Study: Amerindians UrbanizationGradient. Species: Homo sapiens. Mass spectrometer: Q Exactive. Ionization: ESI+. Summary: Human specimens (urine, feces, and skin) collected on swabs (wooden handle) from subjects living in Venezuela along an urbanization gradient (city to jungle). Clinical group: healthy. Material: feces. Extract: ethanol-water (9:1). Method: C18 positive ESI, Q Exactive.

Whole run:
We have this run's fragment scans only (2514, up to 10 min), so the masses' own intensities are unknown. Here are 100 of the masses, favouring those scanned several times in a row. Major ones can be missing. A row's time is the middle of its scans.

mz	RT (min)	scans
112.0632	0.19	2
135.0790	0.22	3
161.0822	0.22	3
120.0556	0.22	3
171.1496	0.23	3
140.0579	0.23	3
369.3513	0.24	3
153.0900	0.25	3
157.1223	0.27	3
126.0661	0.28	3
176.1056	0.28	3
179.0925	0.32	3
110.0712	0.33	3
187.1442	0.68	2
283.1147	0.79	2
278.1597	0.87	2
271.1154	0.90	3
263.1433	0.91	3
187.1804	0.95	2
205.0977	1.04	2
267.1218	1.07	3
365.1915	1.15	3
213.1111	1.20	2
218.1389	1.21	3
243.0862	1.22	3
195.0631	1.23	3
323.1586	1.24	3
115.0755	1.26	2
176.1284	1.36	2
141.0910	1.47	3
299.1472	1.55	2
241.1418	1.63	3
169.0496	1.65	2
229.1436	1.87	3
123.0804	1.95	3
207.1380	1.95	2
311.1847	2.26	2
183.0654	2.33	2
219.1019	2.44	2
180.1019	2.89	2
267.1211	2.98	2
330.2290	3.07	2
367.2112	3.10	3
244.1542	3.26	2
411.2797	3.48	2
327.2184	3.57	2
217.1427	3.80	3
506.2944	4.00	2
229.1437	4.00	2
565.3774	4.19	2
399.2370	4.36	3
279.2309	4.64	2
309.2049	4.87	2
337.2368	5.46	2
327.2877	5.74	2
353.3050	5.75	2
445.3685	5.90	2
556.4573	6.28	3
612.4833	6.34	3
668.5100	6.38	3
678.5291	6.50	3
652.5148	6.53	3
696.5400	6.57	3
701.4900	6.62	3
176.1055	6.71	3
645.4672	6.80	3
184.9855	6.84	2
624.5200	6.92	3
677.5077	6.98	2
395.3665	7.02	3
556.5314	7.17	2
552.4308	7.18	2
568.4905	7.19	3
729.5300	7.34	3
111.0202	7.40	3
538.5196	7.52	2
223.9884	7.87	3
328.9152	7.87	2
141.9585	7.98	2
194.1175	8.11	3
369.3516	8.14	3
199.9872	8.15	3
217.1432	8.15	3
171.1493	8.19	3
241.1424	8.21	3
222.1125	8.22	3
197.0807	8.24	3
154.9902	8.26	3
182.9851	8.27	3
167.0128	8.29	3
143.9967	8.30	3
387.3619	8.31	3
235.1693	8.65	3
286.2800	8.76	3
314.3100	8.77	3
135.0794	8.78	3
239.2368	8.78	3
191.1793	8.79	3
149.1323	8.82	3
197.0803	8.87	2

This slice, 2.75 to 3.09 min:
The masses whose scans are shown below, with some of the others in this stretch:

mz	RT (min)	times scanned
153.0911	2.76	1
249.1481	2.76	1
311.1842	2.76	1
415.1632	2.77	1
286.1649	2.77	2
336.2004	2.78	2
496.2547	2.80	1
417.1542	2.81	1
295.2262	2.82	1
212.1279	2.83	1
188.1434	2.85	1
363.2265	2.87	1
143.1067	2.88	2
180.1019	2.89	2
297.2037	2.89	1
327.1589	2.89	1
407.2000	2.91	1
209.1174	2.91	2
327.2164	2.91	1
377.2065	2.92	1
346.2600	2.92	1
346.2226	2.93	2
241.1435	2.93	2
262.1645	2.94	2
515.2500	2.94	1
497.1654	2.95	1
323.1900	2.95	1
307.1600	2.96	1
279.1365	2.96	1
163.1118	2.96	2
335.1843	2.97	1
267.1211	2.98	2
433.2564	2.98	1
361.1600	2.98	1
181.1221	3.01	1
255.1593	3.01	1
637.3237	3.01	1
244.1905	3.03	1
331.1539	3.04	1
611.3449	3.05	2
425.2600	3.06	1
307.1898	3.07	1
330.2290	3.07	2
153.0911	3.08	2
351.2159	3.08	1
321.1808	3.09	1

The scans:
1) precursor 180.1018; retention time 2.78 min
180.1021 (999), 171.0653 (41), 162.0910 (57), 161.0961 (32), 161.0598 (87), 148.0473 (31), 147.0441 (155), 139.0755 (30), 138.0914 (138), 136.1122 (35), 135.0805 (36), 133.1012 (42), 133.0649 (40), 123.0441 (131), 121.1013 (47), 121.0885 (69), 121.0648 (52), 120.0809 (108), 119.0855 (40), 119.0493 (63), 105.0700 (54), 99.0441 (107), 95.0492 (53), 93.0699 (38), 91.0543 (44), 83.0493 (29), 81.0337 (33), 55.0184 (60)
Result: Ion formula C10H14NO2+; adduct and structure open. (p = 0.98).
Peak assignments: 55.0184: C3H3O+; 81.0337: C5H5O+; 83.0493: C5H7O+; 91.0543: C7H7+; 93.0699: C7H9+; 95.0492: C6H7O+; 99.0441: C5H7O2+; 105.0700: C8H9+; 119.0493: C8H7O+; 119.0855: C9H11+; 120.0809: C8H10N+; 121.0648: C8H9O+; 123.0441: C7H7O2+; 133.0649: C9H9O+; 135.0805: C9H11O+; 136.1122: C9H14N+; 138.0914: C8H12NO+; 139.0755: C8H11O2+; 162.0910: C10H12NO+; 180.1021: C10H14NO2+ precursor

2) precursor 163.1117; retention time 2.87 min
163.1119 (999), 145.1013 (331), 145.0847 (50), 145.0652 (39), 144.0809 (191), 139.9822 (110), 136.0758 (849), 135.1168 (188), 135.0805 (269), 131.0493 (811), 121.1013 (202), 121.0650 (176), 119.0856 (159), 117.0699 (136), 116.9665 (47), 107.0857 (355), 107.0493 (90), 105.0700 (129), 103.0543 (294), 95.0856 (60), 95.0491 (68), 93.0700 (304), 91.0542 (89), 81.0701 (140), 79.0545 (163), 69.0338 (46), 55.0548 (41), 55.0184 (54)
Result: Ion formula C11H15O+; adduct and structure open. (p = 1.00).
Chance of each structure for C11H16O2 [M+H-H2O]+: 0.04 Dihydroactinidiolide, CC1(C)CCCC2(C)OC(=O)C=C12; 0.04 3-hydroxy-3,7-dimethyl-2,3a,4,7a-tetrahydro-1H-inden-5-one, CC1=CC(=O)CC2C1CCC2(C)O; 0.03 CCC(O)C=CC=CC=CC(C)=O (in silico); 0.89 other
Peak assignments: 55.0184: C3H3O+; 55.0548: C4H7+; 69.0338: C4H5O+; 79.0545: C6H7+; 81.0701: C6H9+; 91.0542: C7H7+; 93.0700: C7H9+; 95.0491: C6H7O+; 95.0856: C7H11+; 103.0543: C8H7+; 105.0700: C8H9+; 107.0493: C7H7O+; 107.0857: C8H11+; 117.0699: C9H9+; 119.0856: C9H11+; 121.0650: C8H9O+; 135.0805: C9H11O+; 135.1168: C10H15+; 145.1013: C11H13+; 163.1119: C11H15O+ precursor

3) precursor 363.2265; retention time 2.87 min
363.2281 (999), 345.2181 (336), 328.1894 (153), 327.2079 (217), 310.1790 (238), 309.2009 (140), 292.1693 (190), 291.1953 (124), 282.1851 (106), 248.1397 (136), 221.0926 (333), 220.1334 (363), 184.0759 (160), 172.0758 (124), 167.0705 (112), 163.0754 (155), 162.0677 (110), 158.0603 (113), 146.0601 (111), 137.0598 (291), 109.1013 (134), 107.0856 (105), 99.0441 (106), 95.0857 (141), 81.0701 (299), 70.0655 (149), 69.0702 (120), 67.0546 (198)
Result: Precursor loses H2O + NH3 to 328.1894. Tentative formulas, best first: C20H31N2O4+, score 0.82. If right, neutral C20H30N2O4, [M+H]+. Assuming C20H31N2O4+: assigned product ions: 345.2181 C20H29N2O3+, 328.1894 C20H26NO3+, 327.2079 C20H27N2O2+, 310.1790 C20H24NO2+, 292.1693 C20H22NO+, 291.1953 C18H27O3+, 282.1851 C19H24NO+, 221.0926 C11H13N2O3+, 220.1334 C13H18NO2+, 184.0759 C12H10NO+, 172.0758 C11H10NO+, 167.0705 C9H11O3+, 163.0754 C10H11O2+, 158.0603 C10H8NO+, 146.0601 C9H8NO+, 137.0598 C8H9O2+, 109.1013 C8H13+, 107.0856 C8H11+, 99.0441 C5H7O2+, 95.0857 C7H11+, 81.0701 C6H9+, 70.0655 C4H8N+, 69.0702 C5H9+, 67.0546 C5H7+. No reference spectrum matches.

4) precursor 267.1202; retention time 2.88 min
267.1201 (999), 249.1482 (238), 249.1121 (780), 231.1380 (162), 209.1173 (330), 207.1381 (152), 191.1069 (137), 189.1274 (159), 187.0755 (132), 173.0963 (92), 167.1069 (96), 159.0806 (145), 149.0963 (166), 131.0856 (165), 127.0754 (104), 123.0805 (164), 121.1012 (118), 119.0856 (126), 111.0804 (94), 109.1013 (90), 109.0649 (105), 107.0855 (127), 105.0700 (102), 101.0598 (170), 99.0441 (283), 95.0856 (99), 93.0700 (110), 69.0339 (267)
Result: Best ion formula, uncertain: C12H20NaO5+. (p = 0.63).
Peak assignments: 69.0339: C4H5O+; 93.0700: C7H9+; 95.0856: C7H11+; 99.0441: C5H7O2+; 101.0598: C5H9O2+; 105.0700: C8H9+; 107.0855: C8H11+; 109.0649: C7H9O+; 109.1013: C8H13+; 111.0804: C7H11O+; 119.0856: C9H11+; 127.0754: C7H11O2+; 131.0856: C10H11+; 149.0963: C10H13O+; 159.0806: C11H11O+; 167.1069: C10H15O2+; 173.0963: C12H13O+; 191.1069: C12H15O2+; 209.1173: C12H17O3+; 267.1201: C12H20NaO5+ precursor

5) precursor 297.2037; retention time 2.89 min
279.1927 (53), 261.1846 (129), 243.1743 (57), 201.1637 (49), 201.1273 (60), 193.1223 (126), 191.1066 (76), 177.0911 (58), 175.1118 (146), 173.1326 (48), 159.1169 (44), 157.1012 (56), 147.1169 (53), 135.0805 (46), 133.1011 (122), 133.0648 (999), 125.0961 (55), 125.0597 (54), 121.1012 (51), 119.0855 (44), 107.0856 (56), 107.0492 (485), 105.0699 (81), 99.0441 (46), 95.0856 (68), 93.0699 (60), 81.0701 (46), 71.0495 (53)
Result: Best ion formula, uncertain: C17H29O4+. (p = 0.75).
Peak assignments: 71.0495: C4H7O+; 81.0701: C6H9+; 93.0699: C7H9+; 95.0856: C7H11+; 99.0441: C5H7O2+; 105.0699: C8H9+; 107.0492: C7H7O+; 107.0856: C8H11+; 119.0855: C9H11+; 125.0597: C7H9O2+; 133.0648: C9H9O+; 135.0805: C9H11O+; 147.1169: C11H15+; 157.1012: C12H13+; 159.1169: C12H15+; 193.1223: C12H17O2+; 201.1273: C14H17O+; 201.1637: C15H21+; 243.1743: C17H23O+; 261.1846: C17H25O2+

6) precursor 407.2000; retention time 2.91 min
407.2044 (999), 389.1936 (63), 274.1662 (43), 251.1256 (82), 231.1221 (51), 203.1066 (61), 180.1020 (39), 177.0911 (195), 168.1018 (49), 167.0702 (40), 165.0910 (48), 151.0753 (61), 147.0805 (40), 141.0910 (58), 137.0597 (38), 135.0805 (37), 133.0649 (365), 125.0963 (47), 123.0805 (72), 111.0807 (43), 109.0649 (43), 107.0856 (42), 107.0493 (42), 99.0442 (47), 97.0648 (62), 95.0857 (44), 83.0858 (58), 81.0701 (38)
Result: Low-mass fragments fit 141.0910 C8H13O2+, 135.0805 C9H11O+, 111.0807 C7H11O+, 109.0649 C7H9O+, 107.0856 C8H11+, 107.0493 C7H7O+, 99.0442 C5H7O2+, 97.0648 C6H9O+, 95.0857 C7H11+, 83.0858 C6H11+, 81.0701 C6H9+. No confident formula. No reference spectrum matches.

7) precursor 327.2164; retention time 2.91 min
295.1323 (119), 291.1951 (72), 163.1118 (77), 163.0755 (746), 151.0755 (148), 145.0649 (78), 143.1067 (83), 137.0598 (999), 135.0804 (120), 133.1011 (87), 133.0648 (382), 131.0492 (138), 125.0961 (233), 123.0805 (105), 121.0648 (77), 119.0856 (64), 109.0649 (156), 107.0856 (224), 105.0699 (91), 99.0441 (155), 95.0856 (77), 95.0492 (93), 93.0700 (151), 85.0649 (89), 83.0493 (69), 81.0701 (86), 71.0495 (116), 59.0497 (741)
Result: Likely formula C18H30O5 ([M+H]+, ion C18H31O5+). (p = 0.81).
Peak assignments: 59.0497: C3H7O+; 71.0495: C4H7O+; 81.0701: C6H9+; 83.0493: C5H7O+; 85.0649: C5H9O+; 93.0700: C7H9+; 95.0492: C6H7O+; 95.0856: C7H11+; 99.0441: C5H7O2+; 105.0699: C8H9+; 107.0856: C8H11+; 109.0649: C7H9O+; 119.0856: C9H11+; 121.0648: C8H9O+; 131.0492: C9H7O+; 133.0648: C9H9O+; 135.0804: C9H11O+; 137.0598: C8H9O2+; 143.1067: C8H15O2+; 145.0649: C10H9O+; 151.0755: C9H11O2+; 163.0755: C10H11O2+; 163.1118: C11H15O+; 291.1951: C18H27O3+

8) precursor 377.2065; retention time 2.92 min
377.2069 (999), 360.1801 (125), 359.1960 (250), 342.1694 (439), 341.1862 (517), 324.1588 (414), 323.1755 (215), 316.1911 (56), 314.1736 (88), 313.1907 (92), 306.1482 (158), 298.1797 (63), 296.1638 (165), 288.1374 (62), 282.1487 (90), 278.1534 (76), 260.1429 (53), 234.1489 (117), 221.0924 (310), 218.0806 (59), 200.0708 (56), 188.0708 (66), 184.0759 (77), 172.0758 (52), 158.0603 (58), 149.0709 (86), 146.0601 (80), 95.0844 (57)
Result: Best ion formula, uncertain: C20H29N2O5+. (p = 0.80).
Peak assignments: 146.0601: C9H8NO+; 149.0709: C8H9N2O+; 158.0603: C10H8NO+; 172.0758: C11H10NO+; 184.0759: C12H10NO+; 188.0708: C11H10NO2+; 200.0708: C12H10NO2+; 218.0806: C12H12NO3+; 221.0924: C11H13N2O3+; 234.1489: C14H20NO2+; 260.1429: C19H18N+; 278.1534: C19H20NO+; 282.1487: C18H20NO2+; 288.1374: C20H18NO+; 296.1638: C19H22NO2+; 298.1797: C19H24NO2+; 306.1482: C20H20NO2+; 313.1907: C19H25N2O2+; 316.1911: C19H26NO3+; 323.1755: C20H23N2O2+; 324.1588: C20H22NO3+; 341.1862: C20H25N2O3+; 342.1694: C20H24NO4+; 359.1960: C20H27N2O4+; 360.1801: C20H26NO5+; 377.2069: C20H29N2O5+ precursor

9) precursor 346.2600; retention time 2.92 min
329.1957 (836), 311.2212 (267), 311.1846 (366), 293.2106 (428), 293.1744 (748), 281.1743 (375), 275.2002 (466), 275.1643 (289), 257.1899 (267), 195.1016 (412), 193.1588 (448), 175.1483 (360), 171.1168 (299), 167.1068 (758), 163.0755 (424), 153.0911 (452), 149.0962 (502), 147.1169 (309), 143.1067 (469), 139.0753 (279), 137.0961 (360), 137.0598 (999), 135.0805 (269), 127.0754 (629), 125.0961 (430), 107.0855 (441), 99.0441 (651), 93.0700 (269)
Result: Likely formula C18H32O5 ([M+NH4]+, ion C18H36NO5+). (p = 0.87).
Peak assignments: 93.0700: C7H9+; 99.0441: C5H7O2+; 107.0855: C8H11+; 127.0754: C7H11O2+; 135.0805: C9H11O+; 137.0598: C8H9O2+; 137.0961: C9H13O+; 139.0753: C8H11O2+; 143.1067: C8H15O2+; 147.1169: C11H15+; 149.0962: C10H13O+; 153.0911: C9H13O2+; 163.0755: C10H11O2+; 167.1068: C10H15O2+; 171.1168: C13H15+; 175.1483: C13H19+; 257.1899: C18H25O+; 275.2002: C18H27O2+; 293.2106: C18H29O3+; 311.2212: C18H31O4+

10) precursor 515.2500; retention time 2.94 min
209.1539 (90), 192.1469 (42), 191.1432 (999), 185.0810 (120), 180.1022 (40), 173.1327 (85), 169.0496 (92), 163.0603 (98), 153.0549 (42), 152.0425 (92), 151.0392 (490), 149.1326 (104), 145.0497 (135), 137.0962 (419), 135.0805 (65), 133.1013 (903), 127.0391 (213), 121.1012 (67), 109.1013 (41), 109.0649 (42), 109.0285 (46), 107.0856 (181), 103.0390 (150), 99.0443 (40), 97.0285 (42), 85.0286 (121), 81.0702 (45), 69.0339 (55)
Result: Likely formula C25H38O11 ([M+H]+, ion C25H39O11+). (p = 0.99). Class: Saccharolipids.
Chance of each structure for C25H38O11 [M+H]+: 0.08 CC1=CC(=O)CC(C)(C)C1C=CC(C)OC1OC(CO)C(O)C(OC(=O)CC(C)(O)CC(=O)O)C1O (in silico); 0.07 CC1=CC(=O)CC(C)(C)C1C=CC(C)OC1OC(COC(=O)CC(C)(O)CC(=O)O)C(O)C(O)C1O (in silico); 0.85 other
Peak assignments: 69.0339: C4H5O+; 81.0702: C6H9+; 85.0286: C4H5O2+; 97.0285: C5H5O2+; 99.0443: C5H7O2+; 103.0390: C4H7O3+; 107.0856: C8H11+; 109.0285: C6H5O2+; 109.0649: C7H9O+; 109.1013: C8H13+; 127.0391: C6H7O3+; 135.0805: C9H11O+; 137.0962: C9H13O+; 145.0497: C6H9O4+; 149.1326: C11H17+; 151.0392: C8H7O3+; 153.0549: C8H9O3+; 163.0603: C6H11O5+; 169.0496: C8H9O4+; 173.1327: C13H17+; 185.0810: C9H13O4+; 191.1432: C13H19O+; 209.1539: C13H21O2+

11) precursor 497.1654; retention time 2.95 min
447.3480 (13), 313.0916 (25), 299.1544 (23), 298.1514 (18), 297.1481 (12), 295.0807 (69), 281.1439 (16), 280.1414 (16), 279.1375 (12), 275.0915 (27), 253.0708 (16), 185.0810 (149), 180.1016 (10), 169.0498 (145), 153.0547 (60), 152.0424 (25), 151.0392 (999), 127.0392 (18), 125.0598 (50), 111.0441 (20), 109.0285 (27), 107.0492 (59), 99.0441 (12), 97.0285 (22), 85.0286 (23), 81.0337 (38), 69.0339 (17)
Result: Tentatively COc1cc(C(=O)OCC2OC(Oc3cc(OC)c(OC)c(OC)c3)C(O)C(O)C2O)ccc1O or a related isomer (C23H28O12, [M+H]+). (p = 0.53). Class: Tannins.
Peak assignments: 107.0492: C7H7O+; 125.0598: C7H9O2+; 151.0392: C8H7O3+; 153.0547: C8H9O3+; 169.0498: C8H9O4+; 185.0810: C9H13O4+; 295.0807: C14H15O7+

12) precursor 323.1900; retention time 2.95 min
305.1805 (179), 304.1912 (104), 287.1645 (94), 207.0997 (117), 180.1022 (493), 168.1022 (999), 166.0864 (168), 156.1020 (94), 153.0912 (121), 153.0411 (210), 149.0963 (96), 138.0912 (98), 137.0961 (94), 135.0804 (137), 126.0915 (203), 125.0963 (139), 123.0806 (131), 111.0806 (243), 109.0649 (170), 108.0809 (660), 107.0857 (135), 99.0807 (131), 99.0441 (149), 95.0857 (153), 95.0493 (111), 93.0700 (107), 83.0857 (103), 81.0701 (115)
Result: Precursor loses H2O to 305.1805. Low-mass fragments fit 149.0963 C10H13O+, 137.0961 C9H13O+, 126.0915 C7H12NO+, 111.0806 C7H11O+, 109.0649 C7H9O+, 108.0809 C7H10N+, 107.0857 C8H11+, 99.0807 C6H11O+, 99.0441 C5H7O2+, 95.0857 C7H11+, 95.0493 C6H7O+, 93.0700 C7H9+, 83.0857 C6H11+, 81.0701 C6H9+. No confident formula. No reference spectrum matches.

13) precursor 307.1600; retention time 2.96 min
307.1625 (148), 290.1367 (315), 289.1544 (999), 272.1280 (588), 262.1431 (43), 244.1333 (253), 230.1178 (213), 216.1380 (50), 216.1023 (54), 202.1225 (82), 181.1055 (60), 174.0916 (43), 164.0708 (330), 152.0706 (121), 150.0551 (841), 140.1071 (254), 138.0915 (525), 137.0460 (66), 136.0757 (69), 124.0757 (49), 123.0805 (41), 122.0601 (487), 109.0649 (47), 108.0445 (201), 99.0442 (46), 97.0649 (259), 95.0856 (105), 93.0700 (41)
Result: Low-mass fragments fit 140.1071 C8H14NO+, 138.0915 C8H12NO+, 137.0460 C5H5N4O+, 136.0757 C8H10NO+, 122.0601 C7H8NO+, 108.0445 C6H6NO+, 97.0649 C6H9O+, 95.0856 C7H11+. No confident formula. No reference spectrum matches.

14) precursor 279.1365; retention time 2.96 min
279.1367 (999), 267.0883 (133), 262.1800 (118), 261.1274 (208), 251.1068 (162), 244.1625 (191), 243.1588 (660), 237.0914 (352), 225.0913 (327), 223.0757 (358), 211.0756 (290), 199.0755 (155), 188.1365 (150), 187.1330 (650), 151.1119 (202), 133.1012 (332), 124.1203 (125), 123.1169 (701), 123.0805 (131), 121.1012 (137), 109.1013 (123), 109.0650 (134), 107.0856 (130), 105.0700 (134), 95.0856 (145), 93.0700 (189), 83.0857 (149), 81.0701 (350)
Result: Low-mass fragments fit 151.1119 C10H15O+, 123.1169 C9H15+, 109.1013 C8H13+, 109.0650 C7H9O+, 107.0856 C8H11+, 105.0700 C8H9+, 95.0856 C7H11+, 93.0700 C7H9+, 83.0857 C6H11+, 81.0701 C6H9+. No confident formula. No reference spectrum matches.

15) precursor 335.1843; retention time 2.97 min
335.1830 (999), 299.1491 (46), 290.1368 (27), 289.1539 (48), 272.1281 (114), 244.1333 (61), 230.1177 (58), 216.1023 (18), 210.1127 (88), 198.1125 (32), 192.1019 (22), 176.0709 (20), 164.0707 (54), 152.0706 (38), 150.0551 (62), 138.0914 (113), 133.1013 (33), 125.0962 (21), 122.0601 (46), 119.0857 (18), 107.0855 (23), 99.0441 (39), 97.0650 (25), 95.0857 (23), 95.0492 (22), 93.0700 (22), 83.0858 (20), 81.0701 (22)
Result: Best ion formula, uncertain: C17H28NaO5+. Another ion of the same compound would help confirm this.

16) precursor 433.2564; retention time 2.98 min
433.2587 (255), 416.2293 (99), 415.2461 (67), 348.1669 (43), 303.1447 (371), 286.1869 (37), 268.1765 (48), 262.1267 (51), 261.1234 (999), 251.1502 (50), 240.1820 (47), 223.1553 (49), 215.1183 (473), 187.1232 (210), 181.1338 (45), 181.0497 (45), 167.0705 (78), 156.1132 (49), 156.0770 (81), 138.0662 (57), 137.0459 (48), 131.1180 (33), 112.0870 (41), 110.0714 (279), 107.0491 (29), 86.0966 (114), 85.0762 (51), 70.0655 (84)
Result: Likely formula C21H32N6O4 ([M+H]+, ion C21H33N6O4+). (p = 0.90).
Peak assignments: 70.0655: C4H8N+; 85.0762: C4H9N2+; 86.0966: C5H12N+; 110.0714: C5H8N3+; 112.0870: C5H10N3+; 137.0459: C5H5N4O+; 138.0662: C6H8N3O+; 156.0770: C6H10N3O2+; 156.1132: C7H14N3O+; 167.0705: C9H11O3+; 181.0497: C9H9O4+; 181.1338: C10H17N2O+; 187.1232: C12H15N2+; 215.1183: C13H15N2O+; 223.1553: C11H19N4O+; 240.1820: C11H22N5O+; 251.1502: C12H19N4O2+; 261.1234: C14H17N2O3+; 268.1765: C12H22N5O2+; 303.1447: C15H19N4O3+; 348.1669: C16H22N5O4+; 415.2461: C21H31N6O3+; 416.2293: C21H30N5O4+; 433.2587: C21H33N6O4+ precursor

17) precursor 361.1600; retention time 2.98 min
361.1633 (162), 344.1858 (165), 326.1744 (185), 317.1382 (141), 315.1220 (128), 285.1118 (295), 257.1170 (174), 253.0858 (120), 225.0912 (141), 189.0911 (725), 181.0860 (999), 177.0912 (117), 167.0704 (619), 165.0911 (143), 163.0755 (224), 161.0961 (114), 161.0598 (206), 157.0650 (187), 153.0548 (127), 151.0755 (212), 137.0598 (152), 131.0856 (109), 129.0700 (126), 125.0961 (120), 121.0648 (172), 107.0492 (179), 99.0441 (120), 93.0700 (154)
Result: Likely calcium adduct ion: CaC15H31NO4S+. (p = 0.52)

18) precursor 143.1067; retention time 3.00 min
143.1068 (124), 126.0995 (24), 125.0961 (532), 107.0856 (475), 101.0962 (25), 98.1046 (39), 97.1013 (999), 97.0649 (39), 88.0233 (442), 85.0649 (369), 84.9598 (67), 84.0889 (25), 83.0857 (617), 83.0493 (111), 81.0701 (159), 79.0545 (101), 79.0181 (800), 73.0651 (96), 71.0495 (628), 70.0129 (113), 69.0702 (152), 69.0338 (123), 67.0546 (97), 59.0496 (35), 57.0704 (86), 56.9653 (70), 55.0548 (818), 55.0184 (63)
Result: Likely formula C8H14O2 ([M+H]+, ion C8H15O2+). (p = 0.84).
Peak assignments: 55.0184: C3H3O+; 55.0548: C4H7+; 57.0704: C4H9+; 67.0546: C5H7+; 69.0338: C4H5O+; 69.0702: C5H9+; 71.0495: C4H7O+; 73.0651: C4H9O+; 79.0545: C6H7+; 81.0701: C6H9+; 83.0493: C5H7O+; 83.0857: C6H11+; 85.0649: C5H9O+; 97.1013: C7H13+; 107.0856: C8H11+; 143.1068: C8H15O2+ precursor

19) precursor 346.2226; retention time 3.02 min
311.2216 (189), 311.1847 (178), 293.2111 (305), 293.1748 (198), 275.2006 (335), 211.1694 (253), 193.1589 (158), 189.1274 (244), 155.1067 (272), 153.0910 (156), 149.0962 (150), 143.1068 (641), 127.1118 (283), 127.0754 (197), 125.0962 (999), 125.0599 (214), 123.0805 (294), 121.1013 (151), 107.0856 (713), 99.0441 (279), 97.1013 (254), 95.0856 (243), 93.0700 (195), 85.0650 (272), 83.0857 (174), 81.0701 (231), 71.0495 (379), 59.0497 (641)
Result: Likely formula C17H28O6 ([M+NH4]+, ion C17H32NO6+). (p = 0.85).
Peak assignments: 59.0497: C3H7O+; 71.0495: C4H7O+; 81.0701: C6H9+; 83.0857: C6H11+; 85.0650: C5H9O+; 93.0700: C7H9+; 95.0856: C7H11+; 97.1013: C7H13+; 99.0441: C5H7O2+; 107.0856: C8H11+; 125.0599: C7H9O2+; 127.0754: C7H11O2+; 127.1118: C8H15O+; 143.1068: C8H15O2+; 149.0962: C10H13O+; 153.0910: C9H13O2+; 155.1067: C9H15O2+; 189.1274: C13H17O+; 193.1589: C13H21O+; 211.1694: C13H23O2+; 293.1748: C17H25O4+; 311.1847: C17H27O5+

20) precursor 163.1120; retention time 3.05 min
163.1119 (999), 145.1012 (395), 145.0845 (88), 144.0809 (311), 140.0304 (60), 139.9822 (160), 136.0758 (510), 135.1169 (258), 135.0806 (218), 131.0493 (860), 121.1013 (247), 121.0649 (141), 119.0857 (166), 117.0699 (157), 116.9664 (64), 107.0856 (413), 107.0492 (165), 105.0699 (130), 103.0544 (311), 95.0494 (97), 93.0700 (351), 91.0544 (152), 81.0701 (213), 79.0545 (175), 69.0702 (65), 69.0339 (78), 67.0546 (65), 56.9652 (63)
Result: Ion formula C11H15O+; adduct and structure open. (p = 1.00).
Chance of each structure for C11H16O2 [M+H-H2O]+: 0.04 Dihydroactinidiolide, CC1(C)CCCC2(C)OC(=O)C=C12; 0.04 3-hydroxy-3,7-dimethyl-2,3a,4,7a-tetrahydro-1H-inden-5-one, CC1=CC(=O)CC2C1CCC2(C)O; 0.03 CCC(O)C=CC=CC=CC(C)=O (in silico); 0.89 other
Peak assignments: 67.0546: C5H7+; 69.0339: C4H5O+; 69.0702: C5H9+; 79.0545: C6H7+; 81.0701: C6H9+; 91.0544: C7H7+; 93.0700: C7H9+; 95.0494: C6H7O+; 103.0544: C8H7+; 105.0699: C8H9+; 107.0492: C7H7O+; 107.0856: C8H11+; 117.0699: C9H9+; 119.0857: C9H11+; 121.0649: C8H9O+; 135.0806: C9H11O+; 135.1169: C10H15+; 145.1012: C11H13+; 163.1119: C11H15O+ precursor

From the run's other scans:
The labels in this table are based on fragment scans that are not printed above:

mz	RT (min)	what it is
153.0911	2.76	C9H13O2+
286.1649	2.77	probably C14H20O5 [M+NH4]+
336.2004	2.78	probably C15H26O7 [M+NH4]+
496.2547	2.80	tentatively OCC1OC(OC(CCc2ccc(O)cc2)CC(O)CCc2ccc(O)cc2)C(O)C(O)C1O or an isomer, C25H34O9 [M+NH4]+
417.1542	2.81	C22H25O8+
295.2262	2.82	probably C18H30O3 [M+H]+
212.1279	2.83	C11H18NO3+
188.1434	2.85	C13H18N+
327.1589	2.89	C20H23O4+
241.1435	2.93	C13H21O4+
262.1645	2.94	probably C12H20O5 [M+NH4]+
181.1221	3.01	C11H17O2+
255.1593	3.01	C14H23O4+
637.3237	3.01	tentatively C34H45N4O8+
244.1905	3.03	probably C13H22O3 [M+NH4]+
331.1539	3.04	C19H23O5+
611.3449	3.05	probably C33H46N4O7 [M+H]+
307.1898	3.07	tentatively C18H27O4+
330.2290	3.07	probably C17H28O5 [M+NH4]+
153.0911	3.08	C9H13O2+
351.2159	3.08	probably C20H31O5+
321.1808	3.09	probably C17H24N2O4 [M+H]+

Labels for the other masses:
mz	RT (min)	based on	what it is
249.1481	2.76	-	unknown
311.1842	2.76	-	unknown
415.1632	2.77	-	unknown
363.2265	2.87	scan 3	unknown
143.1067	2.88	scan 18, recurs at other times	probably C8H14O2 [M+H]+ (perhaps background, or a peak's tail)
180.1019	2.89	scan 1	C10H14NO2+
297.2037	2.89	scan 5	tentatively C17H29O4+
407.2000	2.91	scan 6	unknown
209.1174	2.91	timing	probably [M+H-2H2O]+ of the molecule that gives 262.1645 (C12H20O5)
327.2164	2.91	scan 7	probably C18H30O5 [M+H]+
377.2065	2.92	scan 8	tentatively C20H29N2O5+
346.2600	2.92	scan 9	probably C18H32O5 [M+NH4]+
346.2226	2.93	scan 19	probably C17H28O6 [M+NH4]+
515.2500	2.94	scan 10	probably C25H38O11 [M+H]+
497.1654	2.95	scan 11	tentatively COc1cc(C(=O)OCC2OC(Oc3cc(OC)c(OC)c(OC)c3)C(O)C(O)C2O)ccc1O or an isomer, C23H28O12 [M+H]+
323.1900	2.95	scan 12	unknown
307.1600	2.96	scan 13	unknown
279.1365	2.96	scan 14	unknown
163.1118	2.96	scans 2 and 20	C11H15O+
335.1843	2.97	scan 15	tentatively C17H28NaO5+
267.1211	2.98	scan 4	tentatively C12H20NaO5+
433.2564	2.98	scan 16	probably C21H32N6O4 [M+H]+
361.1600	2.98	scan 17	probably a calcium adduct ion
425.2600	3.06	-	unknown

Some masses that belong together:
- At 2.94 min, 2 masses probably come from one molecule, C12H20O5: 262.1645 [M+NH4]+ and 209.1174 [M+H-2H2O]+.